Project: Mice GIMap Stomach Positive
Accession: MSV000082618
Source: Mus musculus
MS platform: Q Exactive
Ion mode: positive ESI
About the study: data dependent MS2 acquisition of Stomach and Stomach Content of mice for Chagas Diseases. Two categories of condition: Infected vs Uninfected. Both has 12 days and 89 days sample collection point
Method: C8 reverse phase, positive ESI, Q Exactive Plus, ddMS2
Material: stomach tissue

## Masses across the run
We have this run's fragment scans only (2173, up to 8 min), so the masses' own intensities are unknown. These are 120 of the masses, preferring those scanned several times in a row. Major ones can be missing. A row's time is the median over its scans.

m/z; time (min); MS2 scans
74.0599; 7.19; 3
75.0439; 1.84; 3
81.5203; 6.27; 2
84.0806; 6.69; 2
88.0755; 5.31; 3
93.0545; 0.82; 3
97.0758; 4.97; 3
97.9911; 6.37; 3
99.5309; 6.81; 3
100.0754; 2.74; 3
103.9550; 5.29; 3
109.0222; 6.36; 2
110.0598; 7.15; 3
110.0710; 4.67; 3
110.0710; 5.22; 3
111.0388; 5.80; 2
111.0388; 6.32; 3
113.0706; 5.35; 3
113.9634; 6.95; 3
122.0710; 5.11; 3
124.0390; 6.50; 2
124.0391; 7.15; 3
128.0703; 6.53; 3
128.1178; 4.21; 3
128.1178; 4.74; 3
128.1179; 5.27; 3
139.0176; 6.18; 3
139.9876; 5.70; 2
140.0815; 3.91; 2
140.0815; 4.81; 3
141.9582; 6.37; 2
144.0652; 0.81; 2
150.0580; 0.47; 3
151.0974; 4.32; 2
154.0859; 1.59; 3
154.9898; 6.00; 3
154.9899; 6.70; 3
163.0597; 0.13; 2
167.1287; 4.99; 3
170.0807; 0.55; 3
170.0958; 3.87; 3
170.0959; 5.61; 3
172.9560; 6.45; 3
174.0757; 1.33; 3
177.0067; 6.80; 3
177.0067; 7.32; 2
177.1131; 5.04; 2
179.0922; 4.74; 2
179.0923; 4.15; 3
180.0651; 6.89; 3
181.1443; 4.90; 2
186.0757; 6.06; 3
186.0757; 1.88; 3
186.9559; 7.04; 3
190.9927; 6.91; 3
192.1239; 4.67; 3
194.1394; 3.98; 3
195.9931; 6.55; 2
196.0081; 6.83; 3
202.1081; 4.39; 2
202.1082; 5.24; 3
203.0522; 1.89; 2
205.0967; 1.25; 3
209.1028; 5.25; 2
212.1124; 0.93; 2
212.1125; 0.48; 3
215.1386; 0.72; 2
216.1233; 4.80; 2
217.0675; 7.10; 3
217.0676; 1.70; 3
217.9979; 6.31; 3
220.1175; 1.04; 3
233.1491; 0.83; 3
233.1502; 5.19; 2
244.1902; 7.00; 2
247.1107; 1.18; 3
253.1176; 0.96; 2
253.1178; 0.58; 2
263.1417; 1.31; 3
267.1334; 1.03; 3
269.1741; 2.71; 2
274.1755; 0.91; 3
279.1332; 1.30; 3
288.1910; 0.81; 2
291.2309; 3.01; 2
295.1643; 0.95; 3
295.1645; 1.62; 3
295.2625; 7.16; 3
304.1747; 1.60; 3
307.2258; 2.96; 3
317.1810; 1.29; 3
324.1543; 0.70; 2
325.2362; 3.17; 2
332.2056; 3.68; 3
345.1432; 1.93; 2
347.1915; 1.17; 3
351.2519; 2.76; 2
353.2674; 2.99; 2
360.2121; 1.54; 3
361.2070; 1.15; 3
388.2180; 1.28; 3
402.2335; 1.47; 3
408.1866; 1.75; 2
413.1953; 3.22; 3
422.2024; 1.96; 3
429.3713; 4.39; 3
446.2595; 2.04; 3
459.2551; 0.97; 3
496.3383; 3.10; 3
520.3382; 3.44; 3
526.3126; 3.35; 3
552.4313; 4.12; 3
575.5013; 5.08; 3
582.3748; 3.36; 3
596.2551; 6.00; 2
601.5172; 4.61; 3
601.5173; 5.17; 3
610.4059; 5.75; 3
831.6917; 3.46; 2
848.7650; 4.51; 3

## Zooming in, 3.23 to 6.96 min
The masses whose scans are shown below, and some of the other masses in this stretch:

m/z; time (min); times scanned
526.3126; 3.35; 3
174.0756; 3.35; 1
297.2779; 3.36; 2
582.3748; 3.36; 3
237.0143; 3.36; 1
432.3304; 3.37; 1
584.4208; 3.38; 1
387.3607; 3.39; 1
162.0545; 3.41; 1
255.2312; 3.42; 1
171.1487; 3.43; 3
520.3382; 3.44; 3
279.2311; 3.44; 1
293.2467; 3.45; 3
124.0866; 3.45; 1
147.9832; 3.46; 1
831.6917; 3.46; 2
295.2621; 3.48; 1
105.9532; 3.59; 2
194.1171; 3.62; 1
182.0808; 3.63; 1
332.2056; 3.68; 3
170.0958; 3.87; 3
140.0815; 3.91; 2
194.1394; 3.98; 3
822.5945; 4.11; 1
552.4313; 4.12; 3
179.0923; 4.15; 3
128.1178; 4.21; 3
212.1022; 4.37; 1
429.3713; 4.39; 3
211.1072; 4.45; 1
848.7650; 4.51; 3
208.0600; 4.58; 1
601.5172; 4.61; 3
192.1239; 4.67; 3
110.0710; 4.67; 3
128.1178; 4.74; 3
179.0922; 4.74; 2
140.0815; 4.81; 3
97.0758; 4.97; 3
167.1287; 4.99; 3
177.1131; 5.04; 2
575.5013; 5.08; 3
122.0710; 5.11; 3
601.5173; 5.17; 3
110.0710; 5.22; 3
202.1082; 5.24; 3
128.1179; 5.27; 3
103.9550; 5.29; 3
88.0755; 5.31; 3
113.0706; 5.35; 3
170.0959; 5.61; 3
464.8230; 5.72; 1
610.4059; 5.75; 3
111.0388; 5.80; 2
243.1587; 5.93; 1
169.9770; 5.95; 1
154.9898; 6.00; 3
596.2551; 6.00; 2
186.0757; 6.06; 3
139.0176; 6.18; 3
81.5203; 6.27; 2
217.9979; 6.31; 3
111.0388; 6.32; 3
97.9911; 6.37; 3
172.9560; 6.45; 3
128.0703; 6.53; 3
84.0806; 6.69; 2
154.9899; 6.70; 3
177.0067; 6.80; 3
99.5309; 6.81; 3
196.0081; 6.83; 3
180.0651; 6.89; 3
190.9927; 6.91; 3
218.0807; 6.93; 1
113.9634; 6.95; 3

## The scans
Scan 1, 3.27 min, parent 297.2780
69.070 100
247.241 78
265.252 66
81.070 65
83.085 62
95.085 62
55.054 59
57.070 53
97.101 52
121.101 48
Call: Tentatively the lipid FA 18:1 methyl ester (C19H36O2, [M+H]+).
Peak formulas, by exact mass:
  m/z 265.252 C18H33O+ (CH4O lost)
  m/z 247.241 C18H31+
  m/z 121.101 C9H13+
  m/z 97.101 C7H13+
  m/z 95.085 C7H11+
  m/z 83.085 C6H11+
  m/z 81.070 C6H9+
  m/z 69.070 C5H9+
  m/z 57.070 C4H9+
  m/z 55.054 C4H7+

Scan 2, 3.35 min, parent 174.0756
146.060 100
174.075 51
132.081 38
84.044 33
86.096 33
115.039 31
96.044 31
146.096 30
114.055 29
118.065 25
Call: The ion is C7H12NO4+.
Peak formulas, by exact mass:
  m/z 174.075 C7H12NO4+ precursor
  m/z 115.039 C5H7O3+ (C2H5NO lost)
  m/z 114.055 C5H8NO2+ (C2H4O2 lost)
  m/z 96.044 C5H6NO+ (C2H6O3 lost)
  m/z 86.096 C5H12N+ (C2O4 lost)
  m/z 84.044 C4H6NO+ (C3H6O3 lost)

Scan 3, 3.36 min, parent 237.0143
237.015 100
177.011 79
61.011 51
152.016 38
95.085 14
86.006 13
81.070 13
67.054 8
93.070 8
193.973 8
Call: Tentatively 2-(4,5-dihydro-1,3-thiazol-2-yl)-1,3-benzothiazol-6-ol, Oc1ccc2nc(C3=NCCS3)sc2c1 (C10H8N2OS2, [M+H]+). Class: Benzothiazoles.
Peak formulas, by exact mass:
  m/z 237.015 C10H9N2OS2+ precursor
  m/z 177.011 C8H5N2OS+ (C2H4S lost)
  m/z 152.016 C7H6NOS+ (C3H3NS lost)
  m/z 86.006 C3H4NS+ (C7H5NOS lost)
  m/z 61.011 C2H5S+ (C8H4N2OS lost)
Candidates for C10H8N2OS2 [M+H]+, with the chance of each:
  2-(4,5-dihydro-1,3-thiazol-2-yl)-1,3-benzothiazol-6-ol, Oc1ccc2nc(C3=NCCS3)sc2c1 0.51
  2-(4,5-dihydro-1,3-thiazol-2-yl)-1,2-benzothiazol-3-one, O=c1c2ccccc2sn1C1=NCCS1 0.04
  2-(4,5-dihydro-1,3-thiazol-2-yl)-1,3-benzothiazol-4-ol, Oc1cccc2sc(C3=NCCS3)nc12 0.04
  none of these 0.41

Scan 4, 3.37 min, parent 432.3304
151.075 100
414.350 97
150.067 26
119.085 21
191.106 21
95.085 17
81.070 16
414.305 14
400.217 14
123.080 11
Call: Best ion formula, uncertain: C23H46NO6+. This ion alone may not settle the call.
Peak formulas, by exact mass:
  m/z 191.106 C12H15O2+
  m/z 151.075 C9H11O2+
  m/z 150.067 C9H10O2+•
  m/z 123.080 C8H11O+
  m/z 119.085 C9H11+
  m/z 95.085 C7H11+
  m/z 81.070 C6H9+

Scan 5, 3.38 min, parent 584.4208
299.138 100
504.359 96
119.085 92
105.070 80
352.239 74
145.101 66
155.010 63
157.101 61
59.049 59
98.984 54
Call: Small ions: 157.101 C12H13+, 145.101 C11H13+, 119.085 C9H11+, 105.070 C8H9+, 59.049 C3H7O+.

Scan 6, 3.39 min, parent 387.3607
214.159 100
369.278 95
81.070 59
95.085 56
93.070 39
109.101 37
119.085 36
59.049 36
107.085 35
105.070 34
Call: Ion C27H47O+, likely [M+H]+ of C27H46O; structure open.
Peak formulas, by exact mass:
  m/z 119.085 C9H11+
  m/z 109.101 C8H13+
  m/z 107.085 C8H11+
  m/z 105.070 C8H9+
  m/z 95.085 C7H11+
  m/z 93.070 C7H9+
  m/z 81.070 C6H9+
  m/z 59.049 C3H7O+
Candidates for C27H46O [M+H]+, with the chance of each:
  CC(C)C=CCC(C)C1CCC2C3CCC4CC(O)CCC4(C)C3CCC12C (in silico) 0.13
  CC(C)CC=CC(C)C1CCC2C(CC=C3CC(O)CCC3C)CCCC12C 0.08
  CC(CC=CC(C)(C)O)C1CCC2C3CCC4CCCCC4(C)C3CCC12C 0.07
  none of these 0.72

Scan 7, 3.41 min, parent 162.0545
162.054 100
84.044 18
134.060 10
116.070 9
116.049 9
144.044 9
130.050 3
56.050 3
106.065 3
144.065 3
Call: Ion C9H8NO2+, likely [M+H]+ of C9H7NO2; structure open.

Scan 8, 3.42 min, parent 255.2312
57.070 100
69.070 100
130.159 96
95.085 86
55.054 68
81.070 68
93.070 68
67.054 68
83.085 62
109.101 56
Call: Small ions: 109.101 C8H13+, 95.085 C7H11+, 83.085 C6H11+, 81.070 C6H9+, 69.070 C5H9+, 67.054 C5H7+, 57.070 C4H9+, 55.054 C4H7+.

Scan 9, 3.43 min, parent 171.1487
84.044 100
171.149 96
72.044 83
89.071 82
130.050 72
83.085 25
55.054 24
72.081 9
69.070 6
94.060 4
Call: Ion C9H19N2O+, likely [M+H]+ of C9H18N2O; structure open.
Peak formulas, by exact mass:
  m/z 171.149 C9H19N2O+ precursor
  m/z 89.071 C3H9N2O+ (C6H10 lost)
  m/z 84.044 C4H6NO+ (C5H13N lost)
  m/z 83.085 C6H11+ (C3H8N2O lost)
  m/z 72.081 C4H10N+ (C5H9NO lost)
  m/z 72.044 C3H6NO+ (C6H13N lost)
  m/z 69.070 C5H9+ (C4H10N2O lost)
  m/z 55.054 C4H7+ (C5H12N2O lost)

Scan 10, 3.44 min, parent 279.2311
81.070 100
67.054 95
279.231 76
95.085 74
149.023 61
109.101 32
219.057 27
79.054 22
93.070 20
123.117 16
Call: Small ions: 123.117 C9H15+, 109.101 C8H13+, 95.085 C7H11+, 93.070 C7H9+, 81.070 C6H9+, 79.054 C6H7+, 67.054 C5H7+.

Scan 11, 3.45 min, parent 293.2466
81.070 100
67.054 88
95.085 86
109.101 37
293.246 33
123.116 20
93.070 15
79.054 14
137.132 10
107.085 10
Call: Tentatively the lipid FA 18:3 methyl ester (C19H32O2, [M+H]+).
Peak formulas, by exact mass:
  m/z 293.246 C19H33O2+ precursor
  m/z 137.132 C10H17+ (C9H16O2 lost)
  m/z 123.116 C9H15+ (C10H18O2 lost)
  m/z 109.101 C8H13+ (C11H20O2 lost)
  m/z 107.085 C8H11+ (C11H22O2 lost)
  m/z 95.085 C7H11+ (C12H22O2 lost)
  m/z 93.070 C7H9+
  m/z 81.070 C6H9+
  m/z 79.054 C6H7+
  m/z 67.054 C5H7+

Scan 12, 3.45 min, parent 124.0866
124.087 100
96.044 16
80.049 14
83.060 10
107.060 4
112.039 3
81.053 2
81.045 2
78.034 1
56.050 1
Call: The ion is C6H10N3+.
Peak formulas, by exact mass:
  m/z 124.087 C6H10N3+ precursor
  m/z 107.060 C6H7N2+ (NH3 lost)
  m/z 83.060 C4H7N2+ (C2H3N lost)
  m/z 81.045 C4H5N2+ (C2H5N lost)
  m/z 80.049 C5H6N+ (CH4N2 lost)
  m/z 78.034 C5H4N+ (CH6N2 lost)
  m/z 56.050 C3H6N+ (C3H4N2 lost)

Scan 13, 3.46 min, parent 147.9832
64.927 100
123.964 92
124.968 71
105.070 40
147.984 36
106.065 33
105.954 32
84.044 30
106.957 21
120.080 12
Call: Likely inorganic or metal-containing ion.

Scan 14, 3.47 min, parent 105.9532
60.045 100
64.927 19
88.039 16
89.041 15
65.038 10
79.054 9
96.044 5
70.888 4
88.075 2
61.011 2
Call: Not annotated.

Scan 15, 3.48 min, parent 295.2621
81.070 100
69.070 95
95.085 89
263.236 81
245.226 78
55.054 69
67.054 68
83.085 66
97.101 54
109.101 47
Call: Tentatively the lipid FA 18:1;O methyl ester (C19H36O3, [M+H-H2O]+).
Peak formulas, by exact mass:
  m/z 263.236 C18H31O+ (CH4O lost)
  m/z 245.226 C18H29+
  m/z 109.101 C8H13+ (C11H22O2 lost)
  m/z 97.101 C7H13+ (C12H22O2 lost)
  m/z 95.085 C7H11+
  m/z 83.085 C6H11+
  m/z 81.070 C6H9+
  m/z 69.070 C5H9+
  m/z 67.054 C5H7+
  m/z 55.054 C4H7+

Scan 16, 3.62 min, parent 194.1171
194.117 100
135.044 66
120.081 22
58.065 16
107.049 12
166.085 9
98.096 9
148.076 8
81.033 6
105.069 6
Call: The ion is C11H16NO2+.
Peak formulas, by exact mass:
  m/z 194.117 C11H16NO2+ precursor
  m/z 166.085 C9H12NO2+ (C2H4 lost)
  m/z 148.076 C9H10NO+ (C2H6O lost)
  m/z 135.044 C8H7O2+ (C3H9N lost)
  m/z 120.081 C8H10N+ (C3H6O2 lost)
  m/z 107.049 C7H7O+ (C4H9NO lost)
  m/z 105.069 C8H9+ (C3H7NO2 lost)
  m/z 98.096 C6H12N+ (C5H4O2 lost)
  m/z 81.033 C5H5O+ (C6H11NO lost)
  m/z 58.065 C3H8N+ (C8H8O2 lost)

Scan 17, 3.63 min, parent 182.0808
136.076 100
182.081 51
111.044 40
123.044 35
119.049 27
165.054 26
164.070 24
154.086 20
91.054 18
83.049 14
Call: Ion C9H12NO3+, likely [M+H]+ of C9H11NO3; structure open.
Peak formulas, by exact mass:
  m/z 182.081 C9H12NO3+ precursor
  m/z 165.054 C9H9O3+ (NH3 lost)
  m/z 164.070 C9H10NO2+ (H2O lost)
  m/z 154.086 C8H12NO2+ (CO lost)
  m/z 136.076 C8H10NO+ (CH2O2 lost)
  m/z 123.044 C7H7O2+ (C2H5NO lost)
  m/z 119.049 C8H7O+ (CH5NO2 lost)
  m/z 111.044 C6H7O2+ (C3H5NO lost)
  m/z 91.054 C7H7+ (C2H5NO3 lost)
  m/z 83.049 C5H7O+ (C4H5NO2 lost)
Candidates for C9H11NO3 [M+H]+, with the chance of each:
  Tyrosine, NC(Cc1ccc(O)cc1)C(=O)O 0.22
  none of these 0.78

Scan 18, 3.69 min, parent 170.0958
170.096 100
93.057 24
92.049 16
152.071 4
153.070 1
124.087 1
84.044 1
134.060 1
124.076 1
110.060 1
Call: The ion is C12H12N+. Class: Benzene and substituted derivatives.
Peak formulas, by exact mass:
  m/z 170.096 C12H12N+ precursor
  m/z 153.070 C12H9+ (NH3 lost)
  m/z 93.057 C6H7N+•
  m/z 92.049 C6H6N+ (C6H6 lost)

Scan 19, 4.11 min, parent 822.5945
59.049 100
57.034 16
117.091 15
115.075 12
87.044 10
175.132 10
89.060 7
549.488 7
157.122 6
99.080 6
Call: Small ions: 157.122 C9H17O2+, 117.091 C6H13O2+, 115.075 C6H11O2+, 99.080 C6H11O+, 89.060 C4H9O2+, 87.044 C4H7O2+, 59.049 C3H7O+, 57.034 C3H5O+.

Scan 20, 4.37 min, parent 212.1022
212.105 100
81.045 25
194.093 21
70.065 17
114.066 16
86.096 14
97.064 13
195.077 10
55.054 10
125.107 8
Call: Losses from the precursor: NH3 to 195.077. Small ions: 125.107 C7H13N2+, 114.066 C4H8N3O+, 97.064 C6H9O+, 86.096 C5H12N+, 81.045 C4H5N2+, 70.065 C4H8N+, 55.054 C4H7+. Commonly read as 86.096 (leucine or isoleucine immonium), 70.065 (proline immonium), though other structures fit.

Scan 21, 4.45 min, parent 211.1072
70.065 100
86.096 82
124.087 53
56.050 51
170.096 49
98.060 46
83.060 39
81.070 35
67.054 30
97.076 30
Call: Tentatively Aprobarbital, C=CCC1(C(C)C)C(=O)NC(=O)NC1=O (C10H14N2O3, [M+H]+).
Peak formulas, by exact mass:
  m/z 98.060 C5H8NO+ (C5H7NO2 lost)
  m/z 97.076 C5H9N2+ (C5H6O3 lost)
  m/z 86.096 C5H12N+ (C5H3NO3 lost)
  m/z 83.060 C4H7N2+ (C6H8O3 lost)
  m/z 81.070 C6H9+ (C4H6N2O3 lost)
  m/z 70.065 C4H8N+ (C6H7NO3 lost)
  m/z 67.054 C5H7+ (C5H8N2O3 lost)
  m/z 56.050 C3H6N+ (C7H9NO3 lost)
Candidates for C10H14N2O3 [M+H]+, with the chance of each:
  Aprobarbital, C=CCC1(C(C)C)C(=O)NC(=O)NC1=O 0.56
  none of these 0.44

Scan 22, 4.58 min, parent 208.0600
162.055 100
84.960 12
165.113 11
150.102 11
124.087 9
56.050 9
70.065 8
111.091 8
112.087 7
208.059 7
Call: Ion C10H10NO4+, likely [M+H]+ of C10H9NO4; structure open.
Peak formulas, by exact mass:
  m/z 208.059 C10H10NO4+ precursor
  m/z 162.055 C9H8NO2+ (CH2O2 lost)
  m/z 56.050 C3H6N+ (C7H4O4 lost)

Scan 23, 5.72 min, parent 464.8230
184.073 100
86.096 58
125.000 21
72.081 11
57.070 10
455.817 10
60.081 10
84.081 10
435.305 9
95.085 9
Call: Small ions: 95.085 C7H11+, 86.096 C5H12N+, 84.081 C5H10N+, 72.081 C4H10N+, 60.081 C3H10N+, 57.070 C4H9+.

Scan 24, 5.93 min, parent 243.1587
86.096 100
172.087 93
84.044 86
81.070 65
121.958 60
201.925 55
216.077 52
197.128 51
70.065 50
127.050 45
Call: Small ions: 172.087 C10H10N3+, 86.096 C5H12N+, 81.070 C6H9+, 70.065 C4H8N+. Commonly read as 86.096 (leucine or isoleucine immonium), 70.065 (proline immonium), though other structures fit.

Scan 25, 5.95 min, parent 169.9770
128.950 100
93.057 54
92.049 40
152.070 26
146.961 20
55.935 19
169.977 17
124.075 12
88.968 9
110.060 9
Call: Reads as iron adduct ion (FeC4H6N2O2+).

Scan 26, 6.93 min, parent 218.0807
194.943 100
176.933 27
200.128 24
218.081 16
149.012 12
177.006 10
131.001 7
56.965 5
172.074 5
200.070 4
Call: Best ion formula, uncertain: C12H12NO3+. This spectrum alone may not be enough to confirm it. Some main peaks are unassigned, so the spectrum may be mixed.

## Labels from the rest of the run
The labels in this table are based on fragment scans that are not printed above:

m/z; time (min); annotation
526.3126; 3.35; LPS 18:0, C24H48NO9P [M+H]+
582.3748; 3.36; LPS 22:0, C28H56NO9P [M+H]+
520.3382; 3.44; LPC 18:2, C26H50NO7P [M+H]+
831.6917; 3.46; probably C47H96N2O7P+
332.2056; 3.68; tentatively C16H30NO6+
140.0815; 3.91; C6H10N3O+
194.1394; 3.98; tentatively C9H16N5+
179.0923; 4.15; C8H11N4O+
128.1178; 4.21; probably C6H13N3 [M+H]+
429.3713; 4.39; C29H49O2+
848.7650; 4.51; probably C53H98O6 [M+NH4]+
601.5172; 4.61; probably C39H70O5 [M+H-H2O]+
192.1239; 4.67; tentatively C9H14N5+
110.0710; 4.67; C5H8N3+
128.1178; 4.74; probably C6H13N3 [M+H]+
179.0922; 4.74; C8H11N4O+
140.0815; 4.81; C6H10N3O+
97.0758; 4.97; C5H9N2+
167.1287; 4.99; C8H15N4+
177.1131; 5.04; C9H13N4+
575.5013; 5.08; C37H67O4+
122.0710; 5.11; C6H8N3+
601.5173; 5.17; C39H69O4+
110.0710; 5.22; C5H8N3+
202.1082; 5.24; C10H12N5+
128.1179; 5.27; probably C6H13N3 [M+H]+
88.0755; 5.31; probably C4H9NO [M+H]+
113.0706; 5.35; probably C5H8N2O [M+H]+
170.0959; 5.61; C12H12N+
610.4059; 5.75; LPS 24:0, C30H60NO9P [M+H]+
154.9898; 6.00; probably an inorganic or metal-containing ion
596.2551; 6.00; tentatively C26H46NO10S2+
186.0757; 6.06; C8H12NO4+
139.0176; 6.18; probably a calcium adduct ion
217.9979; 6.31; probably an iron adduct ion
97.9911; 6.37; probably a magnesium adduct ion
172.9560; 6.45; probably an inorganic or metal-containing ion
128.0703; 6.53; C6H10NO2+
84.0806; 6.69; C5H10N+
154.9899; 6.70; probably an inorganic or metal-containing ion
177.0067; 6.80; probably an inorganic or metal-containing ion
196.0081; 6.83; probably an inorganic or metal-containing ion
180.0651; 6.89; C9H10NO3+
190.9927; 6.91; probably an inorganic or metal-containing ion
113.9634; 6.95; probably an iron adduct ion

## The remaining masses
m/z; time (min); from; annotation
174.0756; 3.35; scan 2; C7H12NO4+
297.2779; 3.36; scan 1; tentatively FA 18:1 methyl ester, C19H36O2 [M+H]+
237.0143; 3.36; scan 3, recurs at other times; tentatively 2-(4,5-dihydro-1,3-thiazol-2-yl)-1,3-benzothiazol-6-ol, C10H8N2OS2 [M+H]+ (perhaps background, or a peak's tail)
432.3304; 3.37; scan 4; tentatively C23H46NO6+
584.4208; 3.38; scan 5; unknown
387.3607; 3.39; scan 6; probably C27H46O [M+H]+
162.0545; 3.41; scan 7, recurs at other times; probably C9H7NO2 [M+H]+ (perhaps background, or a peak's tail)
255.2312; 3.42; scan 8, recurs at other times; unknown (perhaps background, or a peak's tail)
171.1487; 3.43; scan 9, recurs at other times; probably C9H18N2O [M+H]+ (perhaps background, or a peak's tail)
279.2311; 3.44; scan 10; unknown
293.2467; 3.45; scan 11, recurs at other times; tentatively FA 18:3 methyl ester, C19H32O2 [M+H]+ (perhaps background, or a peak's tail)
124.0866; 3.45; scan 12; C6H10N3+
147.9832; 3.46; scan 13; probably an inorganic or metal-containing ion
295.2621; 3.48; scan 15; tentatively FA 18:1;O methyl ester, C19H36O3 [M+H-H2O]+
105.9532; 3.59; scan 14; unknown
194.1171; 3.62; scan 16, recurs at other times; C11H16NO2+ (perhaps background, or a peak's tail)
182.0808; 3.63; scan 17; probably C9H11NO3 [M+H]+
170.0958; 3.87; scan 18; C12H12N+
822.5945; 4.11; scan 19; unknown
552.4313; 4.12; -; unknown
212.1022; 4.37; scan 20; unknown
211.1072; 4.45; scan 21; tentatively Aprobarbital, C10H14N2O3 [M+H]+
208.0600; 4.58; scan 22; probably C10H9NO4 [M+H]+
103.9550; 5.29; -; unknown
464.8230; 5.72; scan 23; unknown
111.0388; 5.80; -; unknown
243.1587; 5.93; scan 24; unknown
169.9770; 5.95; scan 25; probably an iron adduct ion
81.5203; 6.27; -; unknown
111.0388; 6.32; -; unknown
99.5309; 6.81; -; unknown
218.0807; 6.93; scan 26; tentatively C12H12NO3+ (the spectrum may be mixed)